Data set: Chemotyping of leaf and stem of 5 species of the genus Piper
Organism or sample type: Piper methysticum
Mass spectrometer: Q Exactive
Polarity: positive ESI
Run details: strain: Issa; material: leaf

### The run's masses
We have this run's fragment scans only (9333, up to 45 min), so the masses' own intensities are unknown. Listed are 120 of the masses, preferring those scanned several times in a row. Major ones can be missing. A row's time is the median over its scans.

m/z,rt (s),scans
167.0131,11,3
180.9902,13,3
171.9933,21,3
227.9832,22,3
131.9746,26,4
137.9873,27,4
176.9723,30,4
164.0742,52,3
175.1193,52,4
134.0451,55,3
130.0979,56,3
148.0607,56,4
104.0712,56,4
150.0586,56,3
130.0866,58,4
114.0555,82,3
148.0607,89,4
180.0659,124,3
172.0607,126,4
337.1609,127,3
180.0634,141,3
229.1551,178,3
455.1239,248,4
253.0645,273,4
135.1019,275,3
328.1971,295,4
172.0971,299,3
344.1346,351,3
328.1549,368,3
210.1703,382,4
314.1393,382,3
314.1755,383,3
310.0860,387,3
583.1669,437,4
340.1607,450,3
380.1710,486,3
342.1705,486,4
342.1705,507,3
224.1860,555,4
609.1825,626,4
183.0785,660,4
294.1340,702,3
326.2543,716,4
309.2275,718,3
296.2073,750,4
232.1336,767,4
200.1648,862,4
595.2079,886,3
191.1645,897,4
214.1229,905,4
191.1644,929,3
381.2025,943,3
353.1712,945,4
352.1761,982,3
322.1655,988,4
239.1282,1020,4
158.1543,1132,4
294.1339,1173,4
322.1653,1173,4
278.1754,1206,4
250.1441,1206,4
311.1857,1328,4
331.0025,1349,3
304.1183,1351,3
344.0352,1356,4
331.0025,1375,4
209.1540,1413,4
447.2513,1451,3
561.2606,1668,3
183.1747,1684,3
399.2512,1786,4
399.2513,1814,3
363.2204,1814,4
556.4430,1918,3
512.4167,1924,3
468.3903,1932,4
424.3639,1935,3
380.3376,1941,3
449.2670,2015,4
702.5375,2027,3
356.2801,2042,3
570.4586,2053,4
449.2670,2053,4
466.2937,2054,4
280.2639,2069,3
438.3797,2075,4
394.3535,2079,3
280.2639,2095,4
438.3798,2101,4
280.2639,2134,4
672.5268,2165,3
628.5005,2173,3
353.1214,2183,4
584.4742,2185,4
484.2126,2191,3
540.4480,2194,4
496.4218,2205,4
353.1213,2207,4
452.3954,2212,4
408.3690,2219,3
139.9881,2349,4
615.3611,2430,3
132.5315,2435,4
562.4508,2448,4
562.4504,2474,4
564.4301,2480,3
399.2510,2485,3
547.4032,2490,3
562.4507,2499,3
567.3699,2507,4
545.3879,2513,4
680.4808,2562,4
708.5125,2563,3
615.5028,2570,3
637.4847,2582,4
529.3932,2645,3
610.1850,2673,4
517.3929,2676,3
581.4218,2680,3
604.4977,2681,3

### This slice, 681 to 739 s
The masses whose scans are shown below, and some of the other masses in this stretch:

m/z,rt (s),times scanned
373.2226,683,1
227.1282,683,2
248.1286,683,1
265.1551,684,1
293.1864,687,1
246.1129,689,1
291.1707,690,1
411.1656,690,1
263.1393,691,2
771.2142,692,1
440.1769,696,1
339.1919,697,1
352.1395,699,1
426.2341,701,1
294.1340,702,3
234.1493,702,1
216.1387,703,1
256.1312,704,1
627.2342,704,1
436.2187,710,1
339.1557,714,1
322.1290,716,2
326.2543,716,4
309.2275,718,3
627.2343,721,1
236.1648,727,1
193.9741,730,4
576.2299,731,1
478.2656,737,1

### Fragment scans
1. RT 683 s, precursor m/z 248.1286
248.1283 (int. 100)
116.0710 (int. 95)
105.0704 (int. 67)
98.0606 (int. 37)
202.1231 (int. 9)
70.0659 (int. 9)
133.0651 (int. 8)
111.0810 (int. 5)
The ion is C14H18NO3+. (p = 0.98). Class: Carboxylic acids and derivatives.
Fragment ions: 248.1283: C14H18NO3+ precursor | 202.1231: C13H16NO+ | 133.0651: C9H9O+ | 116.0710: C5H10NO2+ | 111.0810: C7H11O+ | 105.0704: C8H9+ | 98.0606: C5H8NO+ | 70.0659: C4H8N+

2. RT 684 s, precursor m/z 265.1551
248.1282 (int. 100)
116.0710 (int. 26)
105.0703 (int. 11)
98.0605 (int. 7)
[M+H]+ of C14H20N2O3; a weak lead is 5-amino-5-oxo-2-(3-phenylpropylamino)pentanoic acid, NC(=O)CCC(NCCCc1ccccc1)C(=O)O or something close to it. (p = 0.59).
Ranked candidates for C14H20N2O3 [M+H]+: 5-amino-5-oxo-2-(3-phenylpropylamino)pentanoic acid, NC(=O)CCC(NCCCc1ccccc1)C(=O)O: 0.32 | not listed: 0.68
Fragment ions: 248.1282: C14H18NO3+ | 116.0710: C5H10NO2+ | 105.0703: C8H9+ | 98.0605: C5H8NO+

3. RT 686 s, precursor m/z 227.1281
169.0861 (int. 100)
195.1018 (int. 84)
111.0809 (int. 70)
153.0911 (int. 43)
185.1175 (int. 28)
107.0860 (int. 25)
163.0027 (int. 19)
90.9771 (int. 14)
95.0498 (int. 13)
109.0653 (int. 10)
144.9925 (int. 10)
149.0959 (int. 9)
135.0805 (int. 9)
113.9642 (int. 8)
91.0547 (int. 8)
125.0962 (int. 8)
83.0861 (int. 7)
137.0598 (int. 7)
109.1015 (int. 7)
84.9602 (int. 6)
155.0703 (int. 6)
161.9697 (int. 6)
C12H19O4+; most likely C12H18O4 as [M+H]+. No structure assigned. (p = 0.94).
Fragment ions: 195.1018: C11H15O3+ | 185.1175: C10H17O3+ | 169.0861: C9H13O3+ | 155.0703: C8H11O3+ | 153.0911: C9H13O2+ | 149.0959: C10H13O+ | 137.0598: C8H9O2+ | 135.0805: C9H11O+ | 125.0962: C8H13O+ | 111.0809: C7H11O+ | 109.1015: C8H13+ | 109.0653: C7H9O+ | 107.0860: C8H11+ | 95.0498: C6H7O+ | 91.0547: C7H7+ | 83.0861: C6H11+

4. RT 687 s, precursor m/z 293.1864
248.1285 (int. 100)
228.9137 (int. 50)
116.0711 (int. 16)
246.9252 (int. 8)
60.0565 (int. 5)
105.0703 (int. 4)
C16H25N2O3+; most likely C16H24N2O3 as [M+H]+. No structure assigned. (p = 0.82).
Fragment ions: 248.1285: C14H18NO3+ | 116.0711: C5H10NO2+ | 105.0703: C8H9+

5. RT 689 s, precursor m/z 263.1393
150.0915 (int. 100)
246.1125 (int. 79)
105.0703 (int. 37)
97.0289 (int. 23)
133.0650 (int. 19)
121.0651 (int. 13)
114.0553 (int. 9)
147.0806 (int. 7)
The ion is C14H19N2O3+. (p = 0.99).
Fragment ions: 246.1125: C14H16NO3+ | 150.0915: C9H12NO+ | 147.0806: C10H11O+ | 133.0650: C9H9O+ | 121.0651: C8H9O+ | 114.0553: C5H8NO2+ | 105.0703: C8H9+ | 97.0289: C5H5O2+

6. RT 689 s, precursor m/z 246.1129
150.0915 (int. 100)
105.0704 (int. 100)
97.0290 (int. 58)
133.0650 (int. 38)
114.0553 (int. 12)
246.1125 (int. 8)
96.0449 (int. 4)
The ion is C14H16NO3+. (p = 0.99).
Fragment ions: 246.1125: C14H16NO3+ precursor | 150.0915: C9H12NO+ | 133.0650: C9H9O+ | 114.0553: C5H8NO2+ | 105.0704: C8H9+ | 97.0290: C5H5O2+ | 96.0449: C5H6NO+

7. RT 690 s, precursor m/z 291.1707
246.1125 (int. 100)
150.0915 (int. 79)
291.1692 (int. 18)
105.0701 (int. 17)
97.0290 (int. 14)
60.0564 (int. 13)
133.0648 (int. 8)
Tentative composition C16H23N2O3+. (p = 0.66).
Ranked candidates for C16H22N2O3 [M+H]+: CCOC(=O)c1c(C)n(C)c2ccc(O)c(CN(C)C)c12: 0.11 | not listed: 0.89
Fragment ions: 291.1692: C16H23N2O3+ precursor | 246.1125: C14H16NO3+ | 150.0915: C9H12NO+ | 133.0648: C9H9O+ | 105.0701: C8H9+ | 97.0290: C5H5O2+

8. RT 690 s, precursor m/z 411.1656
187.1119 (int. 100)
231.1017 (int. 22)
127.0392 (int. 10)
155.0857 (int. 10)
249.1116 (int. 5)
The ion is C20H27O9+. (p = 0.99).
Fragment ions: 249.1116: C14H17O4+ | 231.1017: C14H15O3+ | 187.1119: C13H15O+ | 155.0857: C12H11+ | 127.0392: C6H7O3+

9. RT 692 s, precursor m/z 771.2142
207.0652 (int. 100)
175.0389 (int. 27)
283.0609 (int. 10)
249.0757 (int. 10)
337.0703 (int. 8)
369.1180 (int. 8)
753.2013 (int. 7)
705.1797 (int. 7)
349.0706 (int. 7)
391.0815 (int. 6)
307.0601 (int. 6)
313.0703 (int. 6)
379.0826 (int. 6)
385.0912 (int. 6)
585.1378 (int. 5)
The ion is C37H39O18+. (p = 0.99). Class: Flavonoids.
Fragment ions: 391.0815: C22H15O7+ | 385.0912: C20H17O8+ | 379.0826: C21H15O7+ | 369.1180: C17H21O9+ | 349.0706: C20H13O6+ | 337.0703: C19H13O6+ | 313.0703: C17H13O6+ | 307.0601: C18H11O5+ | 283.0609: C16H11O5+ | 249.0757: C13H13O5+ | 207.0652: C11H11O4+ | 175.0389: C10H7O3+

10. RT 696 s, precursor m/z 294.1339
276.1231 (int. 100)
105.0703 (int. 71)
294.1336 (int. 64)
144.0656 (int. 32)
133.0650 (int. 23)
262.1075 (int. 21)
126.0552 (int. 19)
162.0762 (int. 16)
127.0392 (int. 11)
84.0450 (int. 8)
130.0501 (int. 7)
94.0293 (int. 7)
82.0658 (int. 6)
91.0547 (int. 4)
The ion is C15H20NO5+. (p = 1.00).
Fragment ions: 294.1336: C15H20NO5+ precursor | 276.1231: C15H18NO4+ | 262.1075: C14H16NO4+ | 162.0762: C6H12NO4+ | 144.0656: C6H10NO3+ | 133.0650: C9H9O+ | 130.0501: C5H8NO3+ | 127.0392: C6H7O3+ | 126.0552: C6H8NO2+ | 105.0703: C8H9+ | 94.0293: C5H4NO+ | 91.0547: C7H7+ | 84.0450: C4H6NO+ | 82.0658: C5H8N+

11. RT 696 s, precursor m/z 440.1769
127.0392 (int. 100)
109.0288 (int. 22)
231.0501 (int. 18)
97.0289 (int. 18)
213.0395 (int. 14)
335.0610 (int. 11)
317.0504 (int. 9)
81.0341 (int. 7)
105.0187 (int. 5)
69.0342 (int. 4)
C17H30NO12+; most likely C17H26O12 as [M+NH4]+. No structure assigned. (p = 0.99).
Fragment ions: 231.0501: C9H11O7+ | 213.0395: C9H9O6+ | 127.0392: C6H7O3+ | 109.0288: C6H5O2+ | 105.0187: C3H5O4+ | 97.0289: C5H5O2+ | 81.0341: C5H5O+ | 69.0342: C4H5O+

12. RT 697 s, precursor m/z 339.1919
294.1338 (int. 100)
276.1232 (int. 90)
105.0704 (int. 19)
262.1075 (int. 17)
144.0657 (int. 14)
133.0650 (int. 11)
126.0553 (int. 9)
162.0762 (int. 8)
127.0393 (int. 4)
The ion is C17H27N2O5+. (p = 0.97).
Fragment ions: 294.1338: C15H20NO5+ | 276.1232: C15H18NO4+ | 262.1075: C14H16NO4+ | 162.0762: C6H12NO4+ | 144.0657: C6H10NO3+ | 133.0650: C9H9O+ | 127.0393: C6H7O3+ | 126.0553: C6H8NO2+ | 105.0704: C8H9+

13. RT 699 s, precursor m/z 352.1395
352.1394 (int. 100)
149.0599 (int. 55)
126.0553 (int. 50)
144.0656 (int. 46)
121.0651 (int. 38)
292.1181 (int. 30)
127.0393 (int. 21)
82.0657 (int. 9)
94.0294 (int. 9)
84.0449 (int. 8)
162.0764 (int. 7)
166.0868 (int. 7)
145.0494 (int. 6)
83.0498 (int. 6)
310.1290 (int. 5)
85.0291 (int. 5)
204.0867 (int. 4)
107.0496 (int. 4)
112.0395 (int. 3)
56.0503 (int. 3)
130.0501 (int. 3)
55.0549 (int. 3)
The ion is C17H22NO7+. (p = 0.98).
Fragment ions: 352.1394: C17H22NO7+ precursor | 310.1290: C15H20NO6+ | 292.1181: C15H18NO5+ | 204.0867: C8H14NO5+ | 166.0868: C9H12NO2+ | 162.0764: C6H12NO4+ | 149.0599: C9H9O2+ | 145.0494: C6H9O4+ | 144.0656: C6H10NO3+ | 130.0501: C5H8NO3+ | 127.0393: C6H7O3+ | 126.0553: C6H8NO2+ | 121.0651: C8H9O+ | 112.0395: C5H6NO2+ | 107.0496: C7H7O+ | 94.0294: C5H4NO+ | 85.0291: C4H5O2+ | 84.0449: C4H6NO+ | 83.0498: C5H7O+ | 82.0657: C5H8N+ | 56.0503: C3H6N+ | 55.0549: C4H7+

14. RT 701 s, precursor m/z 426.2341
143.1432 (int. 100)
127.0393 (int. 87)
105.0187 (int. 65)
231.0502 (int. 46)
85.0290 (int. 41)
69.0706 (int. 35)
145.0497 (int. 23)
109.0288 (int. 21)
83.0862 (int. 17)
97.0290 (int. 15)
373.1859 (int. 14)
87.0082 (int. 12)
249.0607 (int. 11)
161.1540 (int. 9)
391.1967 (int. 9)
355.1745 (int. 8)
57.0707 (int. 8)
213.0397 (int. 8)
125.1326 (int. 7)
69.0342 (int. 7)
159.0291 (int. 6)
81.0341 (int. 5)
C18H36NO10+; most likely C18H32O10 as [M+NH4]+. No structure assigned. (p = 0.99).
Fragment ions: 391.1967: C18H31O9+ | 373.1859: C18H29O8+ | 231.0502: C9H11O7+ | 213.0397: C9H9O6+ | 161.1540: C9H21O2+ | 159.0291: C6H7O5+ | 145.0497: C6H9O4+ | 143.1432: C9H19O+ | 127.0393: C6H7O3+ | 125.1326: C9H17+ | 109.0288: C6H5O2+ | 105.0187: C3H5O4+ | 97.0290: C5H5O2+ | 87.0082: C3H3O3+ | 85.0290: C4H5O2+ | 83.0862: C6H11+ | 81.0341: C5H5O+ | 69.0706: C5H9+ | 69.0342: C4H5O+ | 57.0707: C4H9+

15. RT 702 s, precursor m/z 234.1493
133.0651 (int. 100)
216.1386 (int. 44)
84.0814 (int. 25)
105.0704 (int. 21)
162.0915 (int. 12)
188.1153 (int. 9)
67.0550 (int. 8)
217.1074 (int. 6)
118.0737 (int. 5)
The ion is C14H20NO2+. (p = 0.99).
Fragment ions: 216.1386: C14H18NO+ | 162.0915: C10H12NO+ | 133.0651: C9H9O+ | 105.0704: C8H9+ | 84.0814: C5H10N+ | 67.0550: C5H7+

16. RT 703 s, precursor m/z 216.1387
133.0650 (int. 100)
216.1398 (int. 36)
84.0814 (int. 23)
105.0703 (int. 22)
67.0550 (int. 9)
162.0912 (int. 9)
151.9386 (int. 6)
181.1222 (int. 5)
C14H18NO+; most likely C14H17NO as [M+H]+. No structure assigned. (p = 0.86).
Fragment ions: 216.1398: C14H18NO+ precursor | 162.0912: C10H12NO+ | 133.0650: C9H9O+ | 105.0703: C8H9+ | 84.0814: C5H10N+ | 67.0550: C5H7+

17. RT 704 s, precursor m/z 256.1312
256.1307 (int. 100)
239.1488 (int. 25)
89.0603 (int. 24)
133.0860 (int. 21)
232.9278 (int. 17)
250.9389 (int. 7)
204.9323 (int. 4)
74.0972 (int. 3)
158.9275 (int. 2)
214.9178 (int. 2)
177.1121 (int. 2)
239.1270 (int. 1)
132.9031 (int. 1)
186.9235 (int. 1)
The ion is C14H19NNaO2+. Another ion of the same compound would help confirm this.

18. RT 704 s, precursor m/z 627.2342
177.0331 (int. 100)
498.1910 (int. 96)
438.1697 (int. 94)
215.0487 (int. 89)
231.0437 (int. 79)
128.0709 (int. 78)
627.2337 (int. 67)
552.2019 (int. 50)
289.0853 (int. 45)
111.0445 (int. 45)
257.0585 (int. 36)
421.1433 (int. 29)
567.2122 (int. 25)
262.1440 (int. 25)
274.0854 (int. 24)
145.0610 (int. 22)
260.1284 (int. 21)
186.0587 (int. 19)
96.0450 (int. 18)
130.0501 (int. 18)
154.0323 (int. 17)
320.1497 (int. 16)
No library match. Ranked ion formulas (unconfirmed): C27H39N4O11S+ 0.16. Neutral losses: C2H4O2 to 567.2122, C2H5NO2 to 552.2019, C5H7NO3 to 498.1910. Low-mass fragments fit 145.0610 C5H9N2O3+, 130.0501 C5H8NO3+, 128.0709 C6H10NO2+, 111.0445 C6H7O2+.

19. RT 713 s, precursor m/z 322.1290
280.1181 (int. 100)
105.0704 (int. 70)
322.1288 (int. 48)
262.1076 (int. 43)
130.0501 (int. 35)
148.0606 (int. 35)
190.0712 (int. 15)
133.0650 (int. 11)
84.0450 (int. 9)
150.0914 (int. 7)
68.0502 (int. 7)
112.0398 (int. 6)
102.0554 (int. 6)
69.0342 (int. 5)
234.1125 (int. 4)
The ion is C16H20NO6+. (p = 0.99).
Fragment ions: 322.1288: C16H20NO6+ precursor | 280.1181: C14H18NO5+ | 262.1076: C14H16NO4+ | 234.1125: C13H16NO3+ | 190.0712: C7H12NO5+ | 150.0914: C9H12NO+ | 148.0606: C5H10NO4+ | 133.0650: C9H9O+ | 130.0501: C5H8NO3+ | 112.0398: C5H6NO2+ | 105.0704: C8H9+ | 102.0554: C4H8NO2+ | 84.0450: C4H6NO+ | 69.0342: C4H5O+ | 68.0502: C4H6N+

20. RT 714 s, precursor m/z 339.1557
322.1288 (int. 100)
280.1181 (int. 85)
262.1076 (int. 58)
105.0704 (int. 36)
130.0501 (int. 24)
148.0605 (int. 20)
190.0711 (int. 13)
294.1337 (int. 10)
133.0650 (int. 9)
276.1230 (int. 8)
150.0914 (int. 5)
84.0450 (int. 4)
C16H23N2O6+; most likely C16H19NO6 as [M+NH4]+. No structure assigned. (p = 0.77).
Fragment ions: 322.1288: C16H20NO6+ | 294.1337: C15H20NO5+ | 280.1181: C14H18NO5+ | 276.1230: C15H18NO4+ | 262.1076: C14H16NO4+ | 190.0711: C7H12NO5+ | 150.0914: C9H12NO+ | 148.0605: C5H10NO4+ | 133.0650: C9H9O+ | 130.0501: C5H8NO3+ | 105.0704: C8H9+ | 84.0450: C4H6NO+

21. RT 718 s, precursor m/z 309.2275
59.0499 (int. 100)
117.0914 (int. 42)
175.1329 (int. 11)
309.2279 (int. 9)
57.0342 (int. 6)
The ion is C15H33O6+. (p = 1.00).
Fragment ions: 309.2279: C15H33O6+ precursor | 175.1329: C9H19O3+ | 117.0914: C6H13O2+ | 59.0499: C3H7O+ | 57.0342: C3H5O+

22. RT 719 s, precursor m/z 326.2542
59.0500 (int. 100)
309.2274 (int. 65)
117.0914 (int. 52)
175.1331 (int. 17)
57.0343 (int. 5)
[M+NH4]+ of C15H32O6, probably PPG (5), CC(O)COC(C)COC(C)COC(C)COC(C)CO. (p = 0.70). Class: Organooxygen compounds.
Ranked candidates for C15H32O6 [M+NH4]+: PPG (5), CC(O)COC(C)COC(C)COC(C)COC(C)CO: 0.70 | OCCCOCCCOCCCOCCCOCCCO: 0.09 | CC(O)COCC(C)OC(C)COCC(C)OC(C)CO: 0.03 | not listed: 0.18
Fragment ions: 309.2274: C15H33O6+ | 175.1331: C9H19O3+ | 117.0914: C6H13O2+ | 59.0500: C3H7O+ | 57.0343: C3H5O+

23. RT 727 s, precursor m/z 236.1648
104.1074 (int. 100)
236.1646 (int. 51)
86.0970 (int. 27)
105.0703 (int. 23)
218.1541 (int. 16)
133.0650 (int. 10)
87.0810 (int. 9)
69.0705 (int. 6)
C14H22NO2+; most likely C14H21NO2 as [M+H]+. No structure assigned. (p = 0.98).
Ranked candidates for C14H21NO2 [M+H]+: N-(5-hydroxypentyl)-3-phenylpropanamide, O=C(CCc1ccccc1)NCCCCCO: 0.46 | not listed: 0.54
Fragment ions: 236.1646: C14H22NO2+ precursor | 218.1541: C14H20NO+ | 133.0650: C9H9O+ | 105.0703: C8H9+ | 104.1074: C5H14NO+ | 87.0810: C5H11O+ | 86.0970: C5H12N+ | 69.0705: C5H9+

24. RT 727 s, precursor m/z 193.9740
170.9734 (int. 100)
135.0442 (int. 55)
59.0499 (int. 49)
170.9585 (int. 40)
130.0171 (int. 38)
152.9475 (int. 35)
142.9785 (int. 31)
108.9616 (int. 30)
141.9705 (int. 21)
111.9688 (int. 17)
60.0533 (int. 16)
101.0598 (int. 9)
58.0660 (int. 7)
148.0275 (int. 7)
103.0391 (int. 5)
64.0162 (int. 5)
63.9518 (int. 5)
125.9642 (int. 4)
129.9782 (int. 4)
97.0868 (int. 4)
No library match. No formula scored well.

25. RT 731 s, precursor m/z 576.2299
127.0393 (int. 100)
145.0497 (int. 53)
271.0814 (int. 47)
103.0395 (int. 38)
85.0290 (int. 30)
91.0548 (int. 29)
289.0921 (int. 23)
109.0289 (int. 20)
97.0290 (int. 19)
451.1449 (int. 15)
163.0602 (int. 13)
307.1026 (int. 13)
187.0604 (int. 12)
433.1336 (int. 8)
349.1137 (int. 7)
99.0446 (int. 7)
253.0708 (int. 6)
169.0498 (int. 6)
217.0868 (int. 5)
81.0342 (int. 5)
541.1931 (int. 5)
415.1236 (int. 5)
C25H38NO14+; most likely C25H34O14 as [M+NH4]+. No structure assigned. (p = 0.99). Class: Saccharolipids.
Fragment ions: 541.1931: C25H33O13+ | 451.1449: C18H27O13+ | 433.1336: C18H25O12+ | 415.1236: C18H23O11+ | 349.1137: C14H21O10+ | 307.1026: C12H19O9+ | 289.0921: C12H17O8+ | 271.0814: C12H15O7+ | 253.0708: C12H13O6+ | 217.0868: C13H13O3+ | 187.0604: C8H11O5+ | 169.0498: C8H9O4+ | 163.0602: C6H11O5+ | 145.0497: C6H9O4+ | 127.0393: C6H7O3+ | 109.0289: C6H5O2+ | 103.0395: C4H7O3+ | 99.0446: C5H7O2+ | 97.0290: C5H5O2+ | 91.0548: C7H7+ | 85.0290: C4H5O2+ | 81.0342: C5H5O+

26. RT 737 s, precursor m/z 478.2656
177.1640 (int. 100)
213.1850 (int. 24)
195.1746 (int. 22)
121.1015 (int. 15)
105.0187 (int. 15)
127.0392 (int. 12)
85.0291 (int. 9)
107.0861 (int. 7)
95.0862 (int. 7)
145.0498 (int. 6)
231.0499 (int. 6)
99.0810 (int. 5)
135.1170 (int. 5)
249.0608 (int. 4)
C22H40NO10+; most likely C22H36O10 as [M+NH4]+. No structure assigned. (p = 0.99).
Fragment ions: 249.0608: C9H13O8+ | 231.0499: C9H11O7+ | 213.1850: C13H25O2+ | 195.1746: C13H23O+ | 177.1640: C13H21+ | 145.0498: C6H9O4+ | 135.1170: C10H15+ | 127.0392: C6H7O3+ | 121.1015: C9H13+ | 107.0861: C8H11+ | 105.0187: C3H5O4+ | 99.0810: C6H11O+ | 95.0862: C7H11+ | 85.0291: C4H5O2+

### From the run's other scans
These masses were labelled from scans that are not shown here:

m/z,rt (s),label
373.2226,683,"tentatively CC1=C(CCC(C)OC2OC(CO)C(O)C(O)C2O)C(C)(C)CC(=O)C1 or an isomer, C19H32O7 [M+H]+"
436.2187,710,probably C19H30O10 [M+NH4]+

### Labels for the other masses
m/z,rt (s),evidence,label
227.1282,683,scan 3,probably C12H18O4 [M+H]+
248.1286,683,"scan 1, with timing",probably [M+H-NH3]+ of the molecule that gives 265.1551 (C14H20N2O3)
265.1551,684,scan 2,"tentatively 5-amino-5-oxo-2-(3-phenylpropylamino)pentanoic acid or an isomer, C14H20N2O3 [M+H]+"
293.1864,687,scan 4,probably C16H24N2O3 [M+H]+
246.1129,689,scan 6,C14H16NO3+
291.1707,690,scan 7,tentatively C16H23N2O3+
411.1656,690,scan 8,C20H27O9+
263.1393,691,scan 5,C14H19N2O3+
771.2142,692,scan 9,C37H39O18+
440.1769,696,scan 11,probably C17H26O12 [M+NH4]+
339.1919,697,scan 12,C17H27N2O5+
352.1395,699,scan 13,C17H22NO7+
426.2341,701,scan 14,probably C18H32O10 [M+NH4]+
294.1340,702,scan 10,C15H20NO5+
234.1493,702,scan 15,C14H20NO2+
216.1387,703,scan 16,probably C14H17NO [M+H]+
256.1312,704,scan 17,probably C14H19NNaO2+
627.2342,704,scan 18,unknown
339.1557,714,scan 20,probably C16H19NO6 [M+NH4]+
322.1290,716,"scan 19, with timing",probably [M+H]+ of the molecule that gives 339.1557 (C16H19NO6)
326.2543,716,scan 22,"likely PPG (5), C15H32O6 [M+NH4]+, usually a lab contaminant"
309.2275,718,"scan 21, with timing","probably [M+H]+ of the molecule that gives 326.2543 (likely PPG (5)), usually a lab contaminant"
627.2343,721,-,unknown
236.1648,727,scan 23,probably C14H21NO2 [M+H]+
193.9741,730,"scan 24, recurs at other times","unknown (perhaps background, or a peak's tail)"
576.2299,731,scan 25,probably C25H34O14 [M+NH4]+
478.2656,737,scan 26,probably C22H36O10 [M+NH4]+

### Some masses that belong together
- At 684 s, 2 masses probably come from one molecule, tentatively 5-amino-5-oxo-2-(3-phenylpropylamino)pentanoic acid or an isomer (C14H20N2O3): 265.1551 [M+H]+ and 248.1286 [M+H-NH3]+.
- At 714 s, 2 masses probably come from one molecule, C16H19NO6: 339.1557 [M+NH4]+ and 322.1290 [M+H]+.
- At 716 s, 2 masses probably come from one molecule, likely PPG (5) (C15H32O6), usually a lab contaminant: 326.2543 [M+NH4]+ and 309.2275 [M+H]+.